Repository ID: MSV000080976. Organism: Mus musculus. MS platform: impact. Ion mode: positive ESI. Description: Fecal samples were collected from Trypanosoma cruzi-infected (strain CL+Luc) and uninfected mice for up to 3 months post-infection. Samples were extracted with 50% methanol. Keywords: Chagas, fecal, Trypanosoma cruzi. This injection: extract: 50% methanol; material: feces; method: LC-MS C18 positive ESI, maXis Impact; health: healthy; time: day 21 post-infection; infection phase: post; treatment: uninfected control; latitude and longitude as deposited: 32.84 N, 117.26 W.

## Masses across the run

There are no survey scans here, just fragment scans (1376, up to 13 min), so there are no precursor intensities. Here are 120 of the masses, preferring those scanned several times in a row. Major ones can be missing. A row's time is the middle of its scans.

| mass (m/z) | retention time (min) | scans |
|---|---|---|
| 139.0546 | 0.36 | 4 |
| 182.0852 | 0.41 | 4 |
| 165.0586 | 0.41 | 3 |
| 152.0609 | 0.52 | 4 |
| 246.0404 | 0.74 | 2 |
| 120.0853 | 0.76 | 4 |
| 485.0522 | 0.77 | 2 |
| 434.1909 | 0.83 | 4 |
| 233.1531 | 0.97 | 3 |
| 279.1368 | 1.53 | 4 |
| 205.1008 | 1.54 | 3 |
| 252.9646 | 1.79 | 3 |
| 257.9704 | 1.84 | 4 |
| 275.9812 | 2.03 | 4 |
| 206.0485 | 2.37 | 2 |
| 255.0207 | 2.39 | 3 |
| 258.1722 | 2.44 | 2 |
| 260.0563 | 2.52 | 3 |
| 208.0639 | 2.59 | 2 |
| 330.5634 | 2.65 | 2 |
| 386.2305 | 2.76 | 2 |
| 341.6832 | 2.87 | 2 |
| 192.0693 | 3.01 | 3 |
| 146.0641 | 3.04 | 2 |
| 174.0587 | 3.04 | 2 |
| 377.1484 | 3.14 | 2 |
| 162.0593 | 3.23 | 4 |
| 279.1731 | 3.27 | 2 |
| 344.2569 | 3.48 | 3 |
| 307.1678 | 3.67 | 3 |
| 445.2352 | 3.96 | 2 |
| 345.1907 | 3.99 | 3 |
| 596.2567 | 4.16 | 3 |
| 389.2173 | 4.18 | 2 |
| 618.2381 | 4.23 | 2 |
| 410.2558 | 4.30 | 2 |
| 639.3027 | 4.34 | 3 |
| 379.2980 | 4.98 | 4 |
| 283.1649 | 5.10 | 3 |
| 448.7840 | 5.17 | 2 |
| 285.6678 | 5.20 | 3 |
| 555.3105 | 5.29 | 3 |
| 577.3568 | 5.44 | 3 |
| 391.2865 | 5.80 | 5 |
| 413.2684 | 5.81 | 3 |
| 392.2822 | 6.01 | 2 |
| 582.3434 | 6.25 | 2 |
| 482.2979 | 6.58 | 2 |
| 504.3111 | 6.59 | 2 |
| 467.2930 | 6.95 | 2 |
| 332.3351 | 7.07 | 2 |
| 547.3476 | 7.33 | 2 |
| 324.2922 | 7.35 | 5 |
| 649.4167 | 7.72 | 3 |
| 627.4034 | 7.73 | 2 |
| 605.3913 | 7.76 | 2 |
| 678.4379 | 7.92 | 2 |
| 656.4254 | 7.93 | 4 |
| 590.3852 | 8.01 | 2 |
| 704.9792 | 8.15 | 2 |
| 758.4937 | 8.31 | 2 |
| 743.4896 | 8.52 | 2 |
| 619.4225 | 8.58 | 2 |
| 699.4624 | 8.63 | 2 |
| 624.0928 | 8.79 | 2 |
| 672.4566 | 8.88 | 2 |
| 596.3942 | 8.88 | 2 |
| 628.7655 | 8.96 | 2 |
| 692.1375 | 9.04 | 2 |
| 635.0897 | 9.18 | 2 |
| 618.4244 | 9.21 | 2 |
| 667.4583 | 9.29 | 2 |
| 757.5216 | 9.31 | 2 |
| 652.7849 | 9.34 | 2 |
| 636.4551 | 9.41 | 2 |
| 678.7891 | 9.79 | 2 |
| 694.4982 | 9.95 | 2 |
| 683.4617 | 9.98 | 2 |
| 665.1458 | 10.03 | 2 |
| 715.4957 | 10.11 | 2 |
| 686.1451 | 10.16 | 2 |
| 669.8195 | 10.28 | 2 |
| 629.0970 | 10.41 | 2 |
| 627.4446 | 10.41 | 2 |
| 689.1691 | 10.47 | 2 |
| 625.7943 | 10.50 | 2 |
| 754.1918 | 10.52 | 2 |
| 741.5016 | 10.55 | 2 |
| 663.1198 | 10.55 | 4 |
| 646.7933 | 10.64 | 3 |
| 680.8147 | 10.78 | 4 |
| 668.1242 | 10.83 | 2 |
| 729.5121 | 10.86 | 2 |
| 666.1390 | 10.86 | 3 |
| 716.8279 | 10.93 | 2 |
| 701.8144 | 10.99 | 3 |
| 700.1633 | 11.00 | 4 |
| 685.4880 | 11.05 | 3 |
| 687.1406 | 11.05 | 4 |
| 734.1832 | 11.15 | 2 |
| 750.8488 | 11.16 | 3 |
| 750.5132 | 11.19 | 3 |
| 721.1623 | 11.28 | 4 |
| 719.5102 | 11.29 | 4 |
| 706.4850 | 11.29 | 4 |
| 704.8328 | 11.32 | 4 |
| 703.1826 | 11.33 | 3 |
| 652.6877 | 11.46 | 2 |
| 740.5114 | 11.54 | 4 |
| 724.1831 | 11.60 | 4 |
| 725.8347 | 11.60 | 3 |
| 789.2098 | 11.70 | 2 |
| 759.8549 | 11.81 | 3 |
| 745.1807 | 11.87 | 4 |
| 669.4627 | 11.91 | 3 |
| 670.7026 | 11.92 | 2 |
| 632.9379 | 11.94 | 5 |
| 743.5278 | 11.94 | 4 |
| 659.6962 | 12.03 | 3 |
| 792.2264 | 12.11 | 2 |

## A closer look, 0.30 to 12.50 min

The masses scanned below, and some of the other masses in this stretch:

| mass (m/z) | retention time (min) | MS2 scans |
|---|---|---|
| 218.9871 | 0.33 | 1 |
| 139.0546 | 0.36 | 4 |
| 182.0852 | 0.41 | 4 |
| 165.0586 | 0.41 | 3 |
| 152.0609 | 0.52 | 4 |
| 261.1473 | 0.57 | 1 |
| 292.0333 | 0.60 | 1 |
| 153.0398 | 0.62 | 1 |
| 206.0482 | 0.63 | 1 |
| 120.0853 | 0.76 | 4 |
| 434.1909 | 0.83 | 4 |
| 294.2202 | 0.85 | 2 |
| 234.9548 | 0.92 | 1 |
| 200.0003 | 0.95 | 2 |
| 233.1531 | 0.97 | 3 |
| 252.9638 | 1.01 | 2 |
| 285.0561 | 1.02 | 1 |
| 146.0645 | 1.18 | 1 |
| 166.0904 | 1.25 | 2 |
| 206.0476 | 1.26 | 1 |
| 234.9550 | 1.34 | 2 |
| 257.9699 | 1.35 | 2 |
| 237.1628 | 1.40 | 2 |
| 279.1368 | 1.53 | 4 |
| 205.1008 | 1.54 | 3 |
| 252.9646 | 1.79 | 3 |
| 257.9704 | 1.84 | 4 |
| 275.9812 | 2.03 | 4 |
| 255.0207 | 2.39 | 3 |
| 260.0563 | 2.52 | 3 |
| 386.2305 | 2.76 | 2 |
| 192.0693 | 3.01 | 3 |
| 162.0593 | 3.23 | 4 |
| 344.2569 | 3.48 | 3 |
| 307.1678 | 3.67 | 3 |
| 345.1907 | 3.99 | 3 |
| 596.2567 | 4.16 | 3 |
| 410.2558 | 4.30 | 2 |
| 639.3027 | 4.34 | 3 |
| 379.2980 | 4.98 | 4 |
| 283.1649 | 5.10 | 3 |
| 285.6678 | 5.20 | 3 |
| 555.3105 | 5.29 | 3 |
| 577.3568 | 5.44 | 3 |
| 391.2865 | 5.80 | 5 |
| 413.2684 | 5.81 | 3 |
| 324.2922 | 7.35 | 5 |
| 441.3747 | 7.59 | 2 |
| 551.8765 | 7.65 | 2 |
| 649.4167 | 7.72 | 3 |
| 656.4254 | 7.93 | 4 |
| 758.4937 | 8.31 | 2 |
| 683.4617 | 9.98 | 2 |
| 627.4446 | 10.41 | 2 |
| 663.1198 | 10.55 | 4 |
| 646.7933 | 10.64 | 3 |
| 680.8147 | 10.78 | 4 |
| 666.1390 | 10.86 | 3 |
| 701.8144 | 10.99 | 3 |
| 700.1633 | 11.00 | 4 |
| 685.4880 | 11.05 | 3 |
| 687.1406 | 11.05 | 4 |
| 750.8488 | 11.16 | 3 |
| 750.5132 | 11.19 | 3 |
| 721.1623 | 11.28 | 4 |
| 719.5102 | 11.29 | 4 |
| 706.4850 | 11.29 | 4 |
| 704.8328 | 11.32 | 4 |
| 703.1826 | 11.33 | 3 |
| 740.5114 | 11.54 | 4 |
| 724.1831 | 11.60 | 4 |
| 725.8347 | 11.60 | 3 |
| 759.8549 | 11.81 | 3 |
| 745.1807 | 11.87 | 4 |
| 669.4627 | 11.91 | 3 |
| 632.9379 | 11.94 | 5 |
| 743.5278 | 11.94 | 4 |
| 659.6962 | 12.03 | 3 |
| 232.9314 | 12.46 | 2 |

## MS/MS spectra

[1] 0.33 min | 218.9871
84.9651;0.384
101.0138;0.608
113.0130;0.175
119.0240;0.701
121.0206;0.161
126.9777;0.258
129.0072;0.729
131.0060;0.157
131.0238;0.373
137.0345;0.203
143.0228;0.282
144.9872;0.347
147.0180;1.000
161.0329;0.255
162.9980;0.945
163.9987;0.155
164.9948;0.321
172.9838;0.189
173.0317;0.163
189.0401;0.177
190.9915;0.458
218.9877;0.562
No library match. No formula scored well. Neutral losses: CO to 190.9915, C2H2O3 to 144.9872.

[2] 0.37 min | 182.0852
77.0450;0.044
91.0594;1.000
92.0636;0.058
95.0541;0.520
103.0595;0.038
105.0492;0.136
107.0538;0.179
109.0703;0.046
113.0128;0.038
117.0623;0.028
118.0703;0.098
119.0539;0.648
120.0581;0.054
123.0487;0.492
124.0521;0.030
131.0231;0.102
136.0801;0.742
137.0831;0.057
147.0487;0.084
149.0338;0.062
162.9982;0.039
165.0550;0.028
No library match. Formula candidates: C6H16NO3S+ 0.86. The first would be C6H15NO3S as [M+H]+. Under C6H16NO3S+: peaks explained: 147.0487 C6H11O2S+, 136.0801 C5H14NOS+, 123.0487 C4H11O2S+, 119.0539 C5H11OS+, 118.0703 C5H12NS+, 107.0538 C4H11OS+, 91.0594 C4H11S+. Neutral losses: CH2O2 to 136.0801, C2H5NO2 to 107.0538.

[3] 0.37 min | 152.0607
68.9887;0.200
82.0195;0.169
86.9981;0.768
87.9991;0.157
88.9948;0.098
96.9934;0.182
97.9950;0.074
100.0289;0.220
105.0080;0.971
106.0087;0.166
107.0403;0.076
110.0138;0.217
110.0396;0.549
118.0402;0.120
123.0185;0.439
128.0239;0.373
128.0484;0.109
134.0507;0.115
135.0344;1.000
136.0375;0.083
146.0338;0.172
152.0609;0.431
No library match. No formula scored well. Neutral losses: NH3 to 135.0344, H2O to 134.0507, C3H6 to 110.0138.

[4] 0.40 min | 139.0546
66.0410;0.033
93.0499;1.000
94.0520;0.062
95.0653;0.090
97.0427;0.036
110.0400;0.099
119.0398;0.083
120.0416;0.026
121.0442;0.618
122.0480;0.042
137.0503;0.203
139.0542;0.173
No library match. Formula candidates: C3H11N2O2S+ 0.39. Neutral losses: H2O to 121.0442, CH2O2 to 93.0499.

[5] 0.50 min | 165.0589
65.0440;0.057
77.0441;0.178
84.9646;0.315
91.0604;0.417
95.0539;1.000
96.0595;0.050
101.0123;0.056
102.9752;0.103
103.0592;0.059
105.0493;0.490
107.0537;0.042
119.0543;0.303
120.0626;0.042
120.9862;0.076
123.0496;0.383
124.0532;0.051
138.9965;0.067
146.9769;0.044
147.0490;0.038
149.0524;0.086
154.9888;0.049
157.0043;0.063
Reads as inorganic or metal-containing ion. This scan alone may not settle the call.

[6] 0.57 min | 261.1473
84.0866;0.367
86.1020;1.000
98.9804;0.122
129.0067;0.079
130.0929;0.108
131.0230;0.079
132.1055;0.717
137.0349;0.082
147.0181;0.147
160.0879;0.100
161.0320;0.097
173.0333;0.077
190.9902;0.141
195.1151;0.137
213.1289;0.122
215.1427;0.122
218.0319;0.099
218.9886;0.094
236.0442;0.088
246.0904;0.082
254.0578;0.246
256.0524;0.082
Ion formula probably C11H21N2O5+. This scan alone may not settle the call. Much of the strong signal is not assigned to this ion.

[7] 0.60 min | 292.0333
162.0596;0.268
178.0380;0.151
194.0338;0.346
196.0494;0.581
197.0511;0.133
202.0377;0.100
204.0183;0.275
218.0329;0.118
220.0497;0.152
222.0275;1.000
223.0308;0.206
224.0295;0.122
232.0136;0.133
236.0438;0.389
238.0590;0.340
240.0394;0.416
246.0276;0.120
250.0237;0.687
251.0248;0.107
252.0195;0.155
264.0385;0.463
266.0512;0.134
Likely calcium adduct ion: CaC12H14NO3S+.

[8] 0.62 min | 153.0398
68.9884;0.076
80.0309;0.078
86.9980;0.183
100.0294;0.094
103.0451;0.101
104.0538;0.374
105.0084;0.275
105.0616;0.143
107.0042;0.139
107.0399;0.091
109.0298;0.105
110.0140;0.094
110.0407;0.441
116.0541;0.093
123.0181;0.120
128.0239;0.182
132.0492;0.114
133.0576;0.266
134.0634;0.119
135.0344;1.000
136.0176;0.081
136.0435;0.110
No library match. No formula scored well.

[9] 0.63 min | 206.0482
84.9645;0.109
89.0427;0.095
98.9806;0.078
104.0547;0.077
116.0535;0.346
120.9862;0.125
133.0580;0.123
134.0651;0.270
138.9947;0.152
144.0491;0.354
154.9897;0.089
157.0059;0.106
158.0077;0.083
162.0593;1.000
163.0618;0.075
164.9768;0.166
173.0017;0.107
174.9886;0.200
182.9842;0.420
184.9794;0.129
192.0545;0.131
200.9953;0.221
Ion formula probably C7H12NO4S+.
Assigned peaks: 162.0593: C6H12NO2S+ (CO2 lost); 144.0491: C6H10NOS+ (CH2O3 lost); 134.0651: C5H12NOS+ (C2O3 lost); 116.0535: C5H10NS+ (C2H2O4 lost); 104.0547: C4H10NS+ (C3H2O4 lost); 89.0427: C4H9S+ (C3H3NO4 lost)

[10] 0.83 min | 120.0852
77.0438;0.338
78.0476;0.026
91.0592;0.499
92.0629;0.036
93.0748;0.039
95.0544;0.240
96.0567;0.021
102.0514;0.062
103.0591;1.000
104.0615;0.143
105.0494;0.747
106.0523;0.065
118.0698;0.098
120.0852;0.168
Ion formula probably C5H14NS+. The call may need more than this one scan.
Assigned peaks: 120.0852: precursor; 103.0591: C5H11S+ (NH3 lost); 91.0592: C4H11S+ (CH3N lost)

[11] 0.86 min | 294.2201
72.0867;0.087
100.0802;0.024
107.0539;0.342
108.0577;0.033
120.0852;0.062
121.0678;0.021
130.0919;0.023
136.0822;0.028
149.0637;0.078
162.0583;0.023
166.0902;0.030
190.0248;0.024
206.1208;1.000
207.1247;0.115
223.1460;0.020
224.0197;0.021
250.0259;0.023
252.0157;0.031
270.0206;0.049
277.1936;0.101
Ion formula probably C16H28N3O2+. This scan alone may not settle the call. Much of the strong signal is not assigned to this ion.

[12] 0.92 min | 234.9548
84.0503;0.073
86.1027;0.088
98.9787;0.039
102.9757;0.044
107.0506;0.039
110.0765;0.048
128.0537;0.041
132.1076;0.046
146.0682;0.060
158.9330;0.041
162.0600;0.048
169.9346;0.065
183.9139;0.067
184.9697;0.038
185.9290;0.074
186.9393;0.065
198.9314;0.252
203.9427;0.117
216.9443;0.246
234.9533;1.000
Reads as inorganic or metal-containing ion. This scan alone may not settle the call.

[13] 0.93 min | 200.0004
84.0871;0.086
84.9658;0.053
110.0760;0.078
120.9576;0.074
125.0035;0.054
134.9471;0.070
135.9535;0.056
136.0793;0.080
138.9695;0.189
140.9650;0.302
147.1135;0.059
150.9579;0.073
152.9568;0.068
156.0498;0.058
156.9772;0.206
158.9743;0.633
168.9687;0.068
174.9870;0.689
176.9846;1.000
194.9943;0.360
Reads as inorganic or metal-containing ion.

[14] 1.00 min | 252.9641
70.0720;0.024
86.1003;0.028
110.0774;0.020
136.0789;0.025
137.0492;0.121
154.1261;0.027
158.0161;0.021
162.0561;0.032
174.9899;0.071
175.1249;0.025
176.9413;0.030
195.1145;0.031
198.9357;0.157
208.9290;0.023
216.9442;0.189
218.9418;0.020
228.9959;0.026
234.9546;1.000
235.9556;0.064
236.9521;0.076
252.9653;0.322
Reads as inorganic or metal-containing ion.

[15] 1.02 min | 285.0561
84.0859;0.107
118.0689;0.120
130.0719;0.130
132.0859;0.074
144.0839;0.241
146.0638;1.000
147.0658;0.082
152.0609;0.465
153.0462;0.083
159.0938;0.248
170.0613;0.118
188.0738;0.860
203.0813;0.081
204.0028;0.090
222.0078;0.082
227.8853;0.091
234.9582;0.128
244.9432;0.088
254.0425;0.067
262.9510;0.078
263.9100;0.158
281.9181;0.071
Composition C11H13N2O5S+; not identified further.

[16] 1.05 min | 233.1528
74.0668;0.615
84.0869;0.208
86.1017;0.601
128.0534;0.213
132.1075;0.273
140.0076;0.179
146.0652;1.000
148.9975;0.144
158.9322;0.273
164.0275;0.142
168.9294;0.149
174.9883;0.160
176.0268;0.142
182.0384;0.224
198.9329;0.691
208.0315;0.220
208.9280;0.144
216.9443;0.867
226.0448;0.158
Composition C10H21N2O4+; not identified further. This scan alone may not settle the call. Much of the strong signal is not assigned to this ion.

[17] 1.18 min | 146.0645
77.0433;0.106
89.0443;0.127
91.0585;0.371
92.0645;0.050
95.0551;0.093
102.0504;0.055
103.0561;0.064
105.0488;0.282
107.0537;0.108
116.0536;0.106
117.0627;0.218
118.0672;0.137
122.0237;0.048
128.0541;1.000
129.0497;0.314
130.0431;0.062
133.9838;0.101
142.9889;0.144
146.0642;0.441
C6H12NOS+; most likely C6H11NOS as [M+H]+. No structure assigned. This scan alone may not settle the call.
Assigned peaks: 146.0642: precursor; 128.0541: C6H10NS+ (H2O lost); 116.0536: C5H10NS+ (CH2O lost); 107.0537: C4H11OS+ (C2HN lost); 91.0585: C4H11S+ (C2HNO lost); 77.0433: C3H9S+ (C3H3NO lost)

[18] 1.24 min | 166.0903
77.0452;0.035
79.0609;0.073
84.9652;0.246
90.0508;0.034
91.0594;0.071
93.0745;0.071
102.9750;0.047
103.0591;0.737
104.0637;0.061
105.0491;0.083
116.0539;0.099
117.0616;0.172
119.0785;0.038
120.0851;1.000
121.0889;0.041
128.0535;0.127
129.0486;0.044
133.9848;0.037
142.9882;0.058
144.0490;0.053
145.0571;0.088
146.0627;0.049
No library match. Formula candidates: C6H16NO2S+ 0.62. The first would be C6H15NO2S as [M+H]+. Under C6H16NO2S+: peaks explained: 120.0851 C5H14NS+, 116.0539 C5H10NS+, 103.0591 C5H11S+, 91.0594 C4H11S+. Neutral losses: CH2O2 to 120.0851.

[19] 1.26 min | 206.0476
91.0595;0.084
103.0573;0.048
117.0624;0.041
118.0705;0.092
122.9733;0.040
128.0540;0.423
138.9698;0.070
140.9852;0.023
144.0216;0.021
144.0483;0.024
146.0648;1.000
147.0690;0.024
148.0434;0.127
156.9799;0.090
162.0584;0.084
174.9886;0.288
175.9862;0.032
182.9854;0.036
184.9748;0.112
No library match. Formula candidates: C7H12NO4S+ 0.28.

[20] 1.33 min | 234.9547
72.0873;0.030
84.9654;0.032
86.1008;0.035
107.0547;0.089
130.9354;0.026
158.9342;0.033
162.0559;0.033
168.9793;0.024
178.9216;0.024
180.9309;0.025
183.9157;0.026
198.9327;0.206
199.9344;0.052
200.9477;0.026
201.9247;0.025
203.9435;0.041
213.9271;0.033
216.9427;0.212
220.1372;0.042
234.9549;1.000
Reads as inorganic or metal-containing ion. This scan alone may not settle the call.

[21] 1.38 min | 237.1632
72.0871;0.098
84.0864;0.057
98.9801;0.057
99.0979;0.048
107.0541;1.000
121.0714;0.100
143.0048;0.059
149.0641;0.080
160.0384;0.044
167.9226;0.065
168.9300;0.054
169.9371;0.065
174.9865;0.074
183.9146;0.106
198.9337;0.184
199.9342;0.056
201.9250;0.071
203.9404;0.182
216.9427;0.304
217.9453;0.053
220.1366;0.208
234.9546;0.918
Ion formula probably C13H21N2O2+. The call may need more than this one scan. Much of the strong signal is not assigned to this ion.

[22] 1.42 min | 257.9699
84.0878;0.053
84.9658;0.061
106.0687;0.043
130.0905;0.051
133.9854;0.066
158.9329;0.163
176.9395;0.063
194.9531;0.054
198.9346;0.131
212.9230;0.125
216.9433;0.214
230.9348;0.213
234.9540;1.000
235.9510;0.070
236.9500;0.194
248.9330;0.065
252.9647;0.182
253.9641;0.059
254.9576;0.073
Reads as inorganic or metal-containing ion.

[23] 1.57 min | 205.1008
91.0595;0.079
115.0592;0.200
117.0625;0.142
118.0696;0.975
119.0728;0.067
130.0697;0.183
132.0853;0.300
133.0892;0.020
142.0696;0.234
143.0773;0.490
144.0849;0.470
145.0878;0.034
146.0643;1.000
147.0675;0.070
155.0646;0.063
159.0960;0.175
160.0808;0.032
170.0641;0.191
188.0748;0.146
C11H13N2O2+; most likely C11H12N2O2 as [M+H]+. No structure assigned. Much of the strong signal is not assigned to this ion.

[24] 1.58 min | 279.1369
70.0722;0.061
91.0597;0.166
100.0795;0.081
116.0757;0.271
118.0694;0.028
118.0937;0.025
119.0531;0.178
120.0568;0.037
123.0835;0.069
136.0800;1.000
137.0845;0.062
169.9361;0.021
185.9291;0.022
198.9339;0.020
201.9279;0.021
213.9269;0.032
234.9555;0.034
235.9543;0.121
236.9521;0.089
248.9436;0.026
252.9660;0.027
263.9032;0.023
Ion formula probably C14H19N2O4+. This scan alone may not settle the call. Much of the strong signal is not assigned to this ion.

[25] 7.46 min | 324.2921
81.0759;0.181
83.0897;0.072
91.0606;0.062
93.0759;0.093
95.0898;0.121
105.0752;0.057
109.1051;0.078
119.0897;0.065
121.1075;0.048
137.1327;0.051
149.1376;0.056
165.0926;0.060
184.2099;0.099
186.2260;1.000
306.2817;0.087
Composition C20H38NO2+; not identified further. Much of the strong signal is not assigned to this ion.

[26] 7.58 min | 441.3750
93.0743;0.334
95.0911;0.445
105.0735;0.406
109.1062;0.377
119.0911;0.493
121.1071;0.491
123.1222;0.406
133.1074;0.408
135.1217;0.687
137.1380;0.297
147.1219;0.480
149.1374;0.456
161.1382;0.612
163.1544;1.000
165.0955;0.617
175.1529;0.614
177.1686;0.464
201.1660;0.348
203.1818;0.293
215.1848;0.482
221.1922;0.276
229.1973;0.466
Composition C30H49O2+; not identified further. Much of the strong signal is not assigned to this ion.

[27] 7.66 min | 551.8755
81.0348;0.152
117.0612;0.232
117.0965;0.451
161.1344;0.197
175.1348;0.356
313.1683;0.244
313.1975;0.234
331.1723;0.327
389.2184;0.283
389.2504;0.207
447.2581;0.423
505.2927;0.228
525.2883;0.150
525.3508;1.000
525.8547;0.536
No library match. No formula scored well.

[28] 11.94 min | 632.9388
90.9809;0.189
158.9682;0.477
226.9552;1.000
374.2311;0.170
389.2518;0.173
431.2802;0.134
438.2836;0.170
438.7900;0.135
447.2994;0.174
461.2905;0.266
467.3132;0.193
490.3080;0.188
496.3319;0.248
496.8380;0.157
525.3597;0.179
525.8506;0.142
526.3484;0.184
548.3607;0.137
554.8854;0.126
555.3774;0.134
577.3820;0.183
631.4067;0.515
Reads as inorganic or metal-containing ion. This scan alone may not settle the call.

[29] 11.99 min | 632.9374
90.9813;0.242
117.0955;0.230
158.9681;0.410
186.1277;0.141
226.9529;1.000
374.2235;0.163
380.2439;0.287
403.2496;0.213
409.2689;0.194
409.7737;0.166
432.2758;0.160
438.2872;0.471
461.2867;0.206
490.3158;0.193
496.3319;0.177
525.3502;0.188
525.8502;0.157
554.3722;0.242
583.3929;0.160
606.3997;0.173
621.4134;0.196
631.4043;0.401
Reads as inorganic or metal-containing ion. This scan alone may not settle the call.

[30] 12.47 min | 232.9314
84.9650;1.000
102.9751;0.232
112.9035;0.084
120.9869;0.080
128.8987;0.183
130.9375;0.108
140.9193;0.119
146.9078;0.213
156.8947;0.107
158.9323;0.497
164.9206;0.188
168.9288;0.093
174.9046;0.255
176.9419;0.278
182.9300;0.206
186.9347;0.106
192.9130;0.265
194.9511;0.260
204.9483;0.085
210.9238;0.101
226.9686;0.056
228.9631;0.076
Reads as inorganic or metal-containing ion.

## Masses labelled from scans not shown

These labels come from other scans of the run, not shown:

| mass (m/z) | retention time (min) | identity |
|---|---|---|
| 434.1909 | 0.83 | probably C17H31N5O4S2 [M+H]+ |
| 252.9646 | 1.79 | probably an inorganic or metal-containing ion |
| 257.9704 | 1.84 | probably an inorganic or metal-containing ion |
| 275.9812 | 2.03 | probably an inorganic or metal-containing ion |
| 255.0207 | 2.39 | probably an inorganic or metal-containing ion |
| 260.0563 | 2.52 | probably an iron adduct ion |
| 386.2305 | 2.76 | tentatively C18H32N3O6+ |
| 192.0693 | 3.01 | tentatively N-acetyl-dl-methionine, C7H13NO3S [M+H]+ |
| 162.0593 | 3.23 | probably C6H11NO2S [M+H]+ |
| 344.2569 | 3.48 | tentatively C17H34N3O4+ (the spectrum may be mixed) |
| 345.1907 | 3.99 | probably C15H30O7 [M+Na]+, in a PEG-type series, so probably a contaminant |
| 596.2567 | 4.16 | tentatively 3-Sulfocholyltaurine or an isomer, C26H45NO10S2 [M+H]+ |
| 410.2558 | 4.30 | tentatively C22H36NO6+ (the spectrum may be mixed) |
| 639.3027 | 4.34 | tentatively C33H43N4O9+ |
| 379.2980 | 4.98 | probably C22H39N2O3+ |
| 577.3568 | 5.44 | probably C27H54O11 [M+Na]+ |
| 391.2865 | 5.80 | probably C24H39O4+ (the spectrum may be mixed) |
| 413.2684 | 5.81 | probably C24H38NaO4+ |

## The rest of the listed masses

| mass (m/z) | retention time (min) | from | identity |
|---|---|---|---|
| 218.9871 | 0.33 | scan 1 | unlabelled |
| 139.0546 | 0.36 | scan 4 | unlabelled |
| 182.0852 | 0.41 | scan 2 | unlabelled |
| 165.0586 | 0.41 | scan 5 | probably an inorganic or metal-containing ion |
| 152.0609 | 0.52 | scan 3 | unlabelled |
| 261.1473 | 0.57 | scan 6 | tentatively C11H21N2O5+ (the spectrum may be mixed) |
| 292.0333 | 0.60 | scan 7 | probably a calcium adduct ion |
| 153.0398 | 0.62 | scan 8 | unlabelled |
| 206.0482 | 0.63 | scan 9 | tentatively C7H12NO4S+ |
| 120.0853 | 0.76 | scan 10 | tentatively C5H14NS+ |
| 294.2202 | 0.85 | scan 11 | tentatively C16H28N3O2+ (the spectrum may be mixed) |
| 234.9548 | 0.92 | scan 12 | probably an inorganic or metal-containing ion |
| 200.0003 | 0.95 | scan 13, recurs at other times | probably an inorganic or metal-containing ion (perhaps background, or a peak's tail) |
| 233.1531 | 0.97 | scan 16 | probably C10H21N2O4+ (the spectrum may be mixed) |
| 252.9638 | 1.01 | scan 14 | probably an inorganic or metal-containing ion |
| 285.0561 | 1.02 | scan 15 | probably C11H13N2O5S+ |
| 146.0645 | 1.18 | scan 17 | probably C6H11NOS [M+H]+ |
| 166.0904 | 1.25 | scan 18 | unlabelled |
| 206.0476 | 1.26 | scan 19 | unlabelled |
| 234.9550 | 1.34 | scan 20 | probably an inorganic or metal-containing ion |
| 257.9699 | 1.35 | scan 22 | probably an inorganic or metal-containing ion |
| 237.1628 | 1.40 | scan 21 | tentatively C13H21N2O2+ (the spectrum may be mixed) |
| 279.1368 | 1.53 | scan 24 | tentatively C14H19N2O4+ (the spectrum may be mixed) |
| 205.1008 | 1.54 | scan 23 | probably C11H12N2O2 [M+H]+ (the spectrum may be mixed) |
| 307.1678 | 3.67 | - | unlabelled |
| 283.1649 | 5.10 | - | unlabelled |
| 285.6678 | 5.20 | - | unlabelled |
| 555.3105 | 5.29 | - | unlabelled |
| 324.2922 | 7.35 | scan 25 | probably C20H38NO2+ (the spectrum may be mixed) |
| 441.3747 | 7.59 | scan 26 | probably C30H49O2+ (the spectrum may be mixed) |
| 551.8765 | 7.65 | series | likely a PEG-type polymer or detergent, one of a series with steps of C2H4O |
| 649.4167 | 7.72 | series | likely a PEG-type polymer or detergent, one of a series with steps of C2H4O |
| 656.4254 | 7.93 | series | likely a PEG-type polymer or detergent, one of a series with steps of C2H4O |
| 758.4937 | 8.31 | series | likely a PEG-type polymer or detergent, one of a series with steps of C2H4O |
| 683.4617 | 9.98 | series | likely a PEG-type polymer or detergent, one of a series with steps of C2H4O |
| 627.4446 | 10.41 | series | likely a PEG-type polymer or detergent, one of a series with steps of C2H4O |
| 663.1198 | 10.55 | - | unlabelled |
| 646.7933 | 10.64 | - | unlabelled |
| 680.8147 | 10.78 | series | likely a PEG-type polymer or detergent, one of a series with steps of C2H4O |
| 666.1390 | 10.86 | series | likely a PEG-type polymer or detergent, one of a series with steps of C2H4O |
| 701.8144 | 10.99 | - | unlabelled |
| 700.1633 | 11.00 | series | likely a PEG-type polymer or detergent, one of a series with steps of C2H4O |
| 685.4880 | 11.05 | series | likely a PEG-type polymer or detergent, one of a series with steps of C2H4O |
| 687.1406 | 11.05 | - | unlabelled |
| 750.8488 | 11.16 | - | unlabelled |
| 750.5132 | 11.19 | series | likely a PEG-type polymer or detergent, one of a series with steps of C2H4O |
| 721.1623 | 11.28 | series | likely a PEG-type polymer or detergent, one of a series with steps of C2H4O |
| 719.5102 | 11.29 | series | likely a PEG-type polymer or detergent, one of a series with steps of C2H4O |
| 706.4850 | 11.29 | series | likely a PEG-type polymer or detergent, one of a series with steps of C2H4O |
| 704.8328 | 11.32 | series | likely a PEG-type polymer or detergent, one of a series with steps of C2H4O |
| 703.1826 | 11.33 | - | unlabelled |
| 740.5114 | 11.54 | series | likely a PEG-type polymer or detergent, one of a series with steps of C2H4O |
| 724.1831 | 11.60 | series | likely a PEG-type polymer or detergent, one of a series with steps of C2H4O |
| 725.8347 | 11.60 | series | likely a PEG-type polymer or detergent, one of a series with steps of C2H4O |
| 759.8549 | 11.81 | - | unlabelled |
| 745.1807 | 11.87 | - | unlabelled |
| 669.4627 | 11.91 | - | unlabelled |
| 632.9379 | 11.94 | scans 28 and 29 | probably an inorganic or metal-containing ion |
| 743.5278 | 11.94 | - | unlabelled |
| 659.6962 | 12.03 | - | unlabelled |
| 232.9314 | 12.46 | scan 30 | probably an inorganic or metal-containing ion |